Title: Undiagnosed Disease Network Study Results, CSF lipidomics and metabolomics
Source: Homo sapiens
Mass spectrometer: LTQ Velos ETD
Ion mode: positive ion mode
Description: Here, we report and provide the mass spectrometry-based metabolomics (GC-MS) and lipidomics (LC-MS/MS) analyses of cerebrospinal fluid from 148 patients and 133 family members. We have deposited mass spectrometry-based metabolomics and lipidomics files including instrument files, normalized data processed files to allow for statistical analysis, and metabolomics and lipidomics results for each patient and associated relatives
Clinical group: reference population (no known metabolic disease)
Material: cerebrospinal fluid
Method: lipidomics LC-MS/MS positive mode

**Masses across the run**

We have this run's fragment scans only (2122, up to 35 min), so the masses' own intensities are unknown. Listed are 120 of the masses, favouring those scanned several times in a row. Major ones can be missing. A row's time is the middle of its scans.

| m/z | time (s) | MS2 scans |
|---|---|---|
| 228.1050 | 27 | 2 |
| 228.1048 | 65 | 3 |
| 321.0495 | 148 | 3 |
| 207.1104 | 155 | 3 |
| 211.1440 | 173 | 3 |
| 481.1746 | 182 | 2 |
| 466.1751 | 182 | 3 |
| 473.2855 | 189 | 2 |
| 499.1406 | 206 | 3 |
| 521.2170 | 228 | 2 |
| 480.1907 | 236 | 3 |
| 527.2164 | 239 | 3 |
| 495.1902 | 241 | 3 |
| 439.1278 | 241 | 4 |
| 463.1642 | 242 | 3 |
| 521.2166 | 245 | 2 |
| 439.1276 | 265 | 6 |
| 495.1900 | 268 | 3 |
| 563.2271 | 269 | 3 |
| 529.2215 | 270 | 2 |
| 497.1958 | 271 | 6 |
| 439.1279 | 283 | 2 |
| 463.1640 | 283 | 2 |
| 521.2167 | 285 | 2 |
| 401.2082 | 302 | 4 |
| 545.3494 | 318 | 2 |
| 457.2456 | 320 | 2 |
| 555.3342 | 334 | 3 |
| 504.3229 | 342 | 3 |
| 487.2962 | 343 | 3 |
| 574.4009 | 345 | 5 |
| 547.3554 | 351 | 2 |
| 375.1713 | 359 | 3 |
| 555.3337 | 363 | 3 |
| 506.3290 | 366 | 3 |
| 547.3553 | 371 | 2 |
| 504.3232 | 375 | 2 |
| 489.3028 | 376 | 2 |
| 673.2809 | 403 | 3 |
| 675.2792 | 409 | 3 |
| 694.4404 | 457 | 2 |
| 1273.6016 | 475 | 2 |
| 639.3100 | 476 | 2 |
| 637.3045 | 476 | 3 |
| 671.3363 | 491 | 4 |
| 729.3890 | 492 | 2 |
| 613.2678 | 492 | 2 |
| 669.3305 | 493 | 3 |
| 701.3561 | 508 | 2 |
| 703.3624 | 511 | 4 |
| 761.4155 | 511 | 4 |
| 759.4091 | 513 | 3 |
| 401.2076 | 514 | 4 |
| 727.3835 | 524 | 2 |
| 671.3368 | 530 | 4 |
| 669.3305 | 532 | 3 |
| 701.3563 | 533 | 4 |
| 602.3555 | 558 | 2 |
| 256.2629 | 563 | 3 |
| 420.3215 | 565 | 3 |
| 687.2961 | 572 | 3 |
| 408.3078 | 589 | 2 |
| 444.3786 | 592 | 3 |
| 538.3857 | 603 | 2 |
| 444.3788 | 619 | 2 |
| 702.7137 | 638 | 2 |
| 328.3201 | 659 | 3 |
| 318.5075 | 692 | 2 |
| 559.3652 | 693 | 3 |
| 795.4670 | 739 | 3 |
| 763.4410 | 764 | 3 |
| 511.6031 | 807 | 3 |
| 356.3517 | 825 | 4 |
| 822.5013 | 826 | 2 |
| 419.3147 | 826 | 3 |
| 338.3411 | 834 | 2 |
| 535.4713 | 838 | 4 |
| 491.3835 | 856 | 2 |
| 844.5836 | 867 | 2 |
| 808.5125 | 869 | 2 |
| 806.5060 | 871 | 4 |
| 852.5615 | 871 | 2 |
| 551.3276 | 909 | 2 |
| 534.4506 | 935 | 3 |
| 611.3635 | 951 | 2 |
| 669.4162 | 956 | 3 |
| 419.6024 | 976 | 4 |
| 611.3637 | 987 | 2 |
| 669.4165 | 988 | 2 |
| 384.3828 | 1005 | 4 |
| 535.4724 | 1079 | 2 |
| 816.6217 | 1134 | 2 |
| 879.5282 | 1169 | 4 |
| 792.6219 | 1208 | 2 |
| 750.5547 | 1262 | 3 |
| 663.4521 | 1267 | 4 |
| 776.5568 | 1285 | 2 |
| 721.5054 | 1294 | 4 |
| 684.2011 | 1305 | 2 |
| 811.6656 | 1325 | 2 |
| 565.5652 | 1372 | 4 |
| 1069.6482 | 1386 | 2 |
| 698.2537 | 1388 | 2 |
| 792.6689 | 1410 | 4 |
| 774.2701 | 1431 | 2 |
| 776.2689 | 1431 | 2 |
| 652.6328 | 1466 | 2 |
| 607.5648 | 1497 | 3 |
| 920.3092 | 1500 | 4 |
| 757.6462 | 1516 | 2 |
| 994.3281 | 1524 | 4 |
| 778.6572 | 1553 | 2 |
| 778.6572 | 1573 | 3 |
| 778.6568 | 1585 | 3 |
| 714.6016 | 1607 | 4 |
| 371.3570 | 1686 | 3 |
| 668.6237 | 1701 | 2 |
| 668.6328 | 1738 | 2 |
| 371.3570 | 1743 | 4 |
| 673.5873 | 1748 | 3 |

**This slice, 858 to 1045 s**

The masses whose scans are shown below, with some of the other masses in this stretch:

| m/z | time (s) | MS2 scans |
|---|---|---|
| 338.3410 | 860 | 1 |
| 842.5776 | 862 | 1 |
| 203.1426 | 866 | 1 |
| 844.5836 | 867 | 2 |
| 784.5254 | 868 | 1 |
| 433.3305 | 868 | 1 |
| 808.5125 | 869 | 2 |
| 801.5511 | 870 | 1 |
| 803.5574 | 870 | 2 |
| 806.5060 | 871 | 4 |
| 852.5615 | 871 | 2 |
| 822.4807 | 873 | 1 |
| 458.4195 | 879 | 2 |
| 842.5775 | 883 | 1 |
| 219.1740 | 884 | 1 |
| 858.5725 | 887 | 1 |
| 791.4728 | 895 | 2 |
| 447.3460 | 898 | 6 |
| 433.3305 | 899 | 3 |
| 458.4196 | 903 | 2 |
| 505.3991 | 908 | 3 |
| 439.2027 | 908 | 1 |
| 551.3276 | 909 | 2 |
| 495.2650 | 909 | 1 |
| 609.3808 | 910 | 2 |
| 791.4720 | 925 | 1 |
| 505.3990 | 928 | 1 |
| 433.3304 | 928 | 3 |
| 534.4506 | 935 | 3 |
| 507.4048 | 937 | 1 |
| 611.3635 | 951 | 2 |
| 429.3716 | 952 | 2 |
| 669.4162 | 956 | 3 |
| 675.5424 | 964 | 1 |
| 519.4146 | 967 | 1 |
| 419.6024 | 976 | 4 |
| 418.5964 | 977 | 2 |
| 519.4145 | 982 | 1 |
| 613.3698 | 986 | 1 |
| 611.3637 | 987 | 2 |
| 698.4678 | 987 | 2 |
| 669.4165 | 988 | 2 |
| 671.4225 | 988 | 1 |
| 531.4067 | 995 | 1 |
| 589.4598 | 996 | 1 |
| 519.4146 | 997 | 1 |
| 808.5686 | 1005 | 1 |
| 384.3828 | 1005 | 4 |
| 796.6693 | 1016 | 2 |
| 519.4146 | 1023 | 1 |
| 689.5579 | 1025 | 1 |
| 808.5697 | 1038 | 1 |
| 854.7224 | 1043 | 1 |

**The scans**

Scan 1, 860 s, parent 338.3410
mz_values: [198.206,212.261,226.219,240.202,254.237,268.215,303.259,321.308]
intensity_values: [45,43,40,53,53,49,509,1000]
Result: The ion is C22H44NO+. This scan alone may not settle the call. Much of the strong signal is not assigned to this ion.

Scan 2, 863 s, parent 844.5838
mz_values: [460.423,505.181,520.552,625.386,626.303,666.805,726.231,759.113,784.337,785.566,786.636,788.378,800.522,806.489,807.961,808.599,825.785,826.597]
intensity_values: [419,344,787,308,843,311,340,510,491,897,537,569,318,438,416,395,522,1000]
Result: Best ion formula, uncertain: C49H83NO8P+. This scan alone may not settle the call.

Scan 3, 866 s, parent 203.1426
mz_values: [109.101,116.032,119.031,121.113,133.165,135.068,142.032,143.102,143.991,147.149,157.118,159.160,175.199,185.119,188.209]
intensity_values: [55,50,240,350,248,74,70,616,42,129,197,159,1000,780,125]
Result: Unassigned.

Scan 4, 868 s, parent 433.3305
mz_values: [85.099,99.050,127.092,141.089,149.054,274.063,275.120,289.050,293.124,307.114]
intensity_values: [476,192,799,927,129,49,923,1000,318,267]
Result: Best ion formula, uncertain: C27H45O4+. This scan alone may not settle the call. Much of the strong signal is not assigned to this ion.

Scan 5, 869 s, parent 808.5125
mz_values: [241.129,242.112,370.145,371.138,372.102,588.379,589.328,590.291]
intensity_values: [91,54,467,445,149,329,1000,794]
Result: Best ion formula, uncertain: C48H69N3NaO6+. What was isolated is the M+2 isotope of that ion.

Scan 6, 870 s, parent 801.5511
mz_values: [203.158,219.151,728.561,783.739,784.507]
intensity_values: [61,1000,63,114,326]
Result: Ion C48H73N4O6+, likely [M+NH4]+ of C48H69N3O6; structure open. Another ion of the same compound would help confirm this.
Peak formulas, by exact mass:
  m/z 219.151 C13H19N2O+

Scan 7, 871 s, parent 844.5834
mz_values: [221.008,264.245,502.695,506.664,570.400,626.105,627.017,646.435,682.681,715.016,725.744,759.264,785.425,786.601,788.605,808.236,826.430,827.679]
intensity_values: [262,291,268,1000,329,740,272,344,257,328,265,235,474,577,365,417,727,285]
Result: Best ion formula, uncertain: C49H83NO8P+. This scan alone may not settle the call. Much of the strong signal is not assigned to this ion.

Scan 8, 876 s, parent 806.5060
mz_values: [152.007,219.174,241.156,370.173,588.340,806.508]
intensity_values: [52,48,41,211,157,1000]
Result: Elutes with scan 6, and together they fit one molecule, C48H69N3O6, as [M+NH4]+ there and [M+Na]+ here. Tentatively CC(C)Cc1cc(Cn2c(=O)n(Cc3cc(CC(C)C)c(O)c(C(C)(C)C)c3)c(=O)n(Cc3cc(CC(C)C)c(O)c(C(C)(C)C)c3)c2=O)cc(C(C)(C)C)c1O or a related isomer (C48H69N3O6, [M+Na]+).
Peak formulas, by exact mass:
  m/z 152.007 C3H3N3NaO3+
  m/z 806.508 precursor

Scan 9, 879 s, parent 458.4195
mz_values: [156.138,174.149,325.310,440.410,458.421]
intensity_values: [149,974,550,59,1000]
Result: Best ion formula, uncertain: C27H56NO4+. This scan alone may not settle the call.
Peak formulas, by exact mass:
  m/z 156.138 C9H18NO+
  m/z 174.149 C9H20NO2+
  m/z 325.310 C21H41O2+
  m/z 440.410 C27H54NO3+ loss of H2O
  m/z 458.421 precursor

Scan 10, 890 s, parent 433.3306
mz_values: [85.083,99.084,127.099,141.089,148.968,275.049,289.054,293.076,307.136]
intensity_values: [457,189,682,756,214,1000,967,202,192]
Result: Best ion formula, uncertain: C27H45O4+. This scan alone may not settle the call. Much of the strong signal is not assigned to this ion.

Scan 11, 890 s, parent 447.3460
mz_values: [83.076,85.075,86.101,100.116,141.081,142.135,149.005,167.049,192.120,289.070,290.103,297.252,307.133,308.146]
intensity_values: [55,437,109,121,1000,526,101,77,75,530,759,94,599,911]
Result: Best ion formula, uncertain: C28H47O4+. This scan alone may not settle the call. Much of the strong signal is not assigned to this ion.

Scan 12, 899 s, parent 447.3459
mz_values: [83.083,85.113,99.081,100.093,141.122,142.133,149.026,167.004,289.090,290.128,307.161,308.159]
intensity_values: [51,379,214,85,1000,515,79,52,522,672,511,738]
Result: Best ion formula, uncertain: C28H47O4+. This scan alone may not settle the call. Much of the strong signal is not assigned to this ion.

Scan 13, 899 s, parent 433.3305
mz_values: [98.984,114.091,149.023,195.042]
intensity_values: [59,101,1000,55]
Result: Best ion formula, uncertain: C27H45O4+.
Peak formulas, by exact mass:
  m/z 149.023 C8H5O3+

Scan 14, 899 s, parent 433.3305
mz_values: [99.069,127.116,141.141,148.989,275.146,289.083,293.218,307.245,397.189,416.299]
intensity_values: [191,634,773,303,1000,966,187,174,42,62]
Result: Best ion formula, uncertain: C27H45O4+. This scan alone may not settle the call. Much of the strong signal is not assigned to this ion.

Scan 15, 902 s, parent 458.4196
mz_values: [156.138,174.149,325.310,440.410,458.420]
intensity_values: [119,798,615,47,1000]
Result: Best ion formula, uncertain: C27H56NO4+. This scan alone may not settle the call.
Peak formulas, by exact mass:
  m/z 156.138 C9H18NO+
  m/z 174.149 C9H20NO2+
  m/z 325.310 C21H41O2+
  m/z 440.410 C27H54NO3+ loss of H2O
  m/z 458.420 precursor

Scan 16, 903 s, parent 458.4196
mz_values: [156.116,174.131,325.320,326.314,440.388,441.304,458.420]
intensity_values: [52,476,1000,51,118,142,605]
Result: Best ion formula, uncertain: C27H56NO4+. This scan alone may not settle the call.

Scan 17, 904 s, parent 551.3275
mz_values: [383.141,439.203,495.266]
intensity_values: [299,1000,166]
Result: [M+H]+ of C34H47O4P; best candidate, uncertain: bis(2,4-ditert-butylphenyl) phenyl phosphate, CC(C)(C)c1ccc(OP(=O)(Oc2ccccc2)Oc2ccc(C(C)(C)C)cc2C(C)(C)C)c(C(C)(C)C)c1.
Peak formulas, by exact mass:
  m/z 383.141 C22H24O4P+
  m/z 439.203 C26H32O4P+
  m/z 495.266 C30H40O4P+ loss of C4H8
Structure candidates for C34H47O4P [M+H]+, most likely first:
  bis(2,4-ditert-butylphenyl) phenyl phosphate, CC(C)(C)c1ccc(OP(=O)(Oc2ccccc2)Oc2ccc(C(C)(C)C)cc2C(C)(C)C)c(C(C)(C)C)c1 (0.55)
  other (0.45)

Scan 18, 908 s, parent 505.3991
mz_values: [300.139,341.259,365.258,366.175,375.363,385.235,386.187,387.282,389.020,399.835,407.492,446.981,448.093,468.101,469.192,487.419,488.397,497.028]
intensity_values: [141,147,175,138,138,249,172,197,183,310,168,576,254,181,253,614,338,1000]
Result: Best ion formula, uncertain: C30H53N2O4+. This scan alone may not settle the call. Much of the strong signal is not assigned to this ion.

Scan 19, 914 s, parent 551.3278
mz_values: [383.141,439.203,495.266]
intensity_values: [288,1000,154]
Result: [M+H]+ of C34H47O4P; best candidate, uncertain: bis(2,4-ditert-butylphenyl) phenyl phosphate, CC(C)(C)c1ccc(OP(=O)(Oc2ccccc2)Oc2ccc(C(C)(C)C)cc2C(C)(C)C)c(C(C)(C)C)c1.
Peak formulas, by exact mass:
  m/z 383.141 C22H24O4P+
  m/z 439.203 C26H32O4P+
  m/z 495.266 C30H40O4P+ loss of C4H8
Structure candidates for C34H47O4P [M+H]+, most likely first:
  bis(2,4-ditert-butylphenyl) phenyl phosphate, CC(C)(C)c1ccc(OP(=O)(Oc2ccccc2)Oc2ccc(C(C)(C)C)cc2C(C)(C)C)c(C(C)(C)C)c1 (0.55)
  other (0.45)

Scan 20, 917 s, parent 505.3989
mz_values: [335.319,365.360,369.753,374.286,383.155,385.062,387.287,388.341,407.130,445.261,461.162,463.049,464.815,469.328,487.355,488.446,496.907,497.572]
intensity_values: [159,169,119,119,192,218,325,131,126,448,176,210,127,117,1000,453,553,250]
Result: Best ion formula, uncertain: C30H53N2O4+. This scan alone may not settle the call. Much of the strong signal is not assigned to this ion.

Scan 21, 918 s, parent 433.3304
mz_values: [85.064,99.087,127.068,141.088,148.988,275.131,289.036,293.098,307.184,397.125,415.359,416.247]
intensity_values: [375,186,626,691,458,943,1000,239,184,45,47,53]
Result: Best ion formula, uncertain: C27H45O4+. This scan alone may not settle the call. Much of the strong signal is not assigned to this ion.

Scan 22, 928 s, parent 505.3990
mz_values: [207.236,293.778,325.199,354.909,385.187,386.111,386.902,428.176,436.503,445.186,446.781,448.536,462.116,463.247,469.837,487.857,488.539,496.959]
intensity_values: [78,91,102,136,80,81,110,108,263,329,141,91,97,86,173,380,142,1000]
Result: Best ion formula, uncertain: C30H53N2O4+. This scan alone may not settle the call. Much of the strong signal is not assigned to this ion.

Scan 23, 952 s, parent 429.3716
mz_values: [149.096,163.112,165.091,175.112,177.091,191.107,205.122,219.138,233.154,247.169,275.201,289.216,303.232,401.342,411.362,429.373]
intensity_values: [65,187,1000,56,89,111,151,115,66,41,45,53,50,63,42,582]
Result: The ion is C29H49O2+.
Peak formulas, by exact mass:
  m/z 149.096 C10H13O+
  m/z 163.112 C11H15O+
  m/z 165.091 C10H13O2+
  m/z 175.112 C12H15O+
  m/z 177.091 C11H13O2+
  m/z 191.107 C12H15O2+
  m/z 205.122 C13H17O2+
  m/z 219.138 C14H19O2+
  m/z 233.154 C15H21O2+
  m/z 247.169 C16H23O2+
  m/z 275.201 C18H27O2+
  m/z 289.216 C19H29O2+
  m/z 303.232 C20H31O2+
  m/z 401.342 C27H45O2+ loss of C2H4
  m/z 411.362 C29H47O+ loss of H2O
  m/z 429.373 precursor
Structure candidates for C29H48O2 [M+H]+, most likely first:
  Cc1c(C)c2c(c(C)c1O)C=CC(C)(CCCC(C)CCCC(C)CCCC(C)C)O2 (0.27)
  C=C(C)C(CCC(C)CCCC(C)C)CCC1(C)CCc2c(C)c(O)c(C)c(C)c2O1 (0.04)
  other (0.69)

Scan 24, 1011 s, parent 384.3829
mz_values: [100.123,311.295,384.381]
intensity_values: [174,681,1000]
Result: The ion is C24H50NO2+. Likely class: Fatty Acyls.
Peak formulas, by exact mass:
  m/z 311.295 C20H39O2+ loss of C4H11N
  m/z 384.381 precursor

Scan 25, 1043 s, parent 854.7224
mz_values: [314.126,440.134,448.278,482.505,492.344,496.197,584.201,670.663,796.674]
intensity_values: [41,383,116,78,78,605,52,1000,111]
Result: Best ion formula, uncertain: C54H96NO6+. This scan alone may not settle the call.

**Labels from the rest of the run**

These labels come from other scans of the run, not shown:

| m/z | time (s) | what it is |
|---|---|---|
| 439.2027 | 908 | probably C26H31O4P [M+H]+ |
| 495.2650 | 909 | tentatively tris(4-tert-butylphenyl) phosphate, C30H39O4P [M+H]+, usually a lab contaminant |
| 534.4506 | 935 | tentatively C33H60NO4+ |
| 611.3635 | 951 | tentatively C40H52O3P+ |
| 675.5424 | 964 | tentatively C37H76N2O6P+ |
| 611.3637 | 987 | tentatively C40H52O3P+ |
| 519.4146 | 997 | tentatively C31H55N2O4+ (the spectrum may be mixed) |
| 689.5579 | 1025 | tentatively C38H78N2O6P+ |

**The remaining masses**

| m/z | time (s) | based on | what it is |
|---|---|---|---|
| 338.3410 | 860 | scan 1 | probably C22H44NO+ (the spectrum may be mixed) |
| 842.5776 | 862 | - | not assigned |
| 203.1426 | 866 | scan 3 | not assigned |
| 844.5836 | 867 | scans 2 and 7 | tentatively C49H83NO8P+ |
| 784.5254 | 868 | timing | probably [M+H]+ of the molecule that gives 806.5060 (C48H69N3O6), usually a lab contaminant |
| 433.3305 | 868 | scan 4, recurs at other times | tentatively C27H45O4+ (the spectrum may be mixed) (perhaps background, or a peak's tail) |
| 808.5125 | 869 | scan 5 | perhaps an isotope peak of C48H69N3NaO6+ |
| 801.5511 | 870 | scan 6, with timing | probably [M+NH4]+ of the molecule that gives 806.5060 (C48H69N3O6), usually a lab contaminant |
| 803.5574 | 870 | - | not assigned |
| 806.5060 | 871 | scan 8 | tentatively CC(C)Cc1cc(Cn2c(=O)n(Cc3cc(CC(C)C)c(O)c(C(C)(C)C)c3)c(=O)n(Cc3cc(CC(C)C)c(O)c(C(C)(C)C)c3)c2=O)cc(C(C)(C)C)c1O or an isomer, C48H69N3O6 [M+Na]+, usually a lab contaminant |
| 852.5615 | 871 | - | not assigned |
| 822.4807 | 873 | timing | probably [M+K]+ of the molecule that gives 806.5060 (C48H69N3O6), usually a lab contaminant |
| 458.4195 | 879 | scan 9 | tentatively C27H56NO4+ |
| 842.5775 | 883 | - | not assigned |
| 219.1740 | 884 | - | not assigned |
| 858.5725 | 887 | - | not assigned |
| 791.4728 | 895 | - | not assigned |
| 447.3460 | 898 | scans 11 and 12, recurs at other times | tentatively C28H47O4+ (the spectrum may be mixed) (perhaps background, or a peak's tail) |
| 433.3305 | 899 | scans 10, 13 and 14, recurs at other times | tentatively C27H45O4+ (the spectrum may be mixed) (perhaps background, or a peak's tail) |
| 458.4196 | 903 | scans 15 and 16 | tentatively C27H56NO4+ |
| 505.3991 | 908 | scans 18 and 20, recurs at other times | tentatively C30H53N2O4+ (the spectrum may be mixed) (perhaps background, or a peak's tail) |
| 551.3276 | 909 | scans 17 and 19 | tentatively bis(2,4-ditert-butylphenyl) phenyl phosphate, C34H47O4P [M+H]+, usually a lab contaminant |
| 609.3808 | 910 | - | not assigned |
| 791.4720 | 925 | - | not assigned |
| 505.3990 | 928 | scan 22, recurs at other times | tentatively C30H53N2O4+ (the spectrum may be mixed) (perhaps background, or a peak's tail) |
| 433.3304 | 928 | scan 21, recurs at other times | tentatively C27H45O4+ (the spectrum may be mixed) (perhaps background, or a peak's tail) |
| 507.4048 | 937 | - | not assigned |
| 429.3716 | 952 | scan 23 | C29H49O2+ |
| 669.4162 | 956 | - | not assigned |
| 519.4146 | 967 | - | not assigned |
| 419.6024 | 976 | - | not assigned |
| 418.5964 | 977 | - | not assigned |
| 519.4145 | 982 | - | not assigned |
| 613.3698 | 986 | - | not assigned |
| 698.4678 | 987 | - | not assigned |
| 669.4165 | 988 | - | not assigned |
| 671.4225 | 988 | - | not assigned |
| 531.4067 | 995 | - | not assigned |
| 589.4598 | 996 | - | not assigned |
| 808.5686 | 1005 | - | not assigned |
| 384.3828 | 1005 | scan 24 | C24H50NO2+ |
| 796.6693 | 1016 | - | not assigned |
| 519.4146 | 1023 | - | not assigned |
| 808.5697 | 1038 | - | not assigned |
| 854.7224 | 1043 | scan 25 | tentatively C54H96NO6+ |

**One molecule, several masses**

- At 871 s, 4 masses probably come from one molecule, tentatively CC(C)Cc1cc(Cn2c(=O)n(Cc3cc(CC(C)C)c(O)c(C(C)(C)C)c3)c(=O)n(Cc3cc(CC(C)C)c(O)c(C(C)(C)C)c3)c2=O)cc(C(C)(C)C)c1O or an isomer (C48H69N3O6), usually a lab contaminant: 806.5060 [M+Na]+, 784.5254 [M+H]+, 801.5511 [M+NH4]+ and 822.4807 [M+K]+.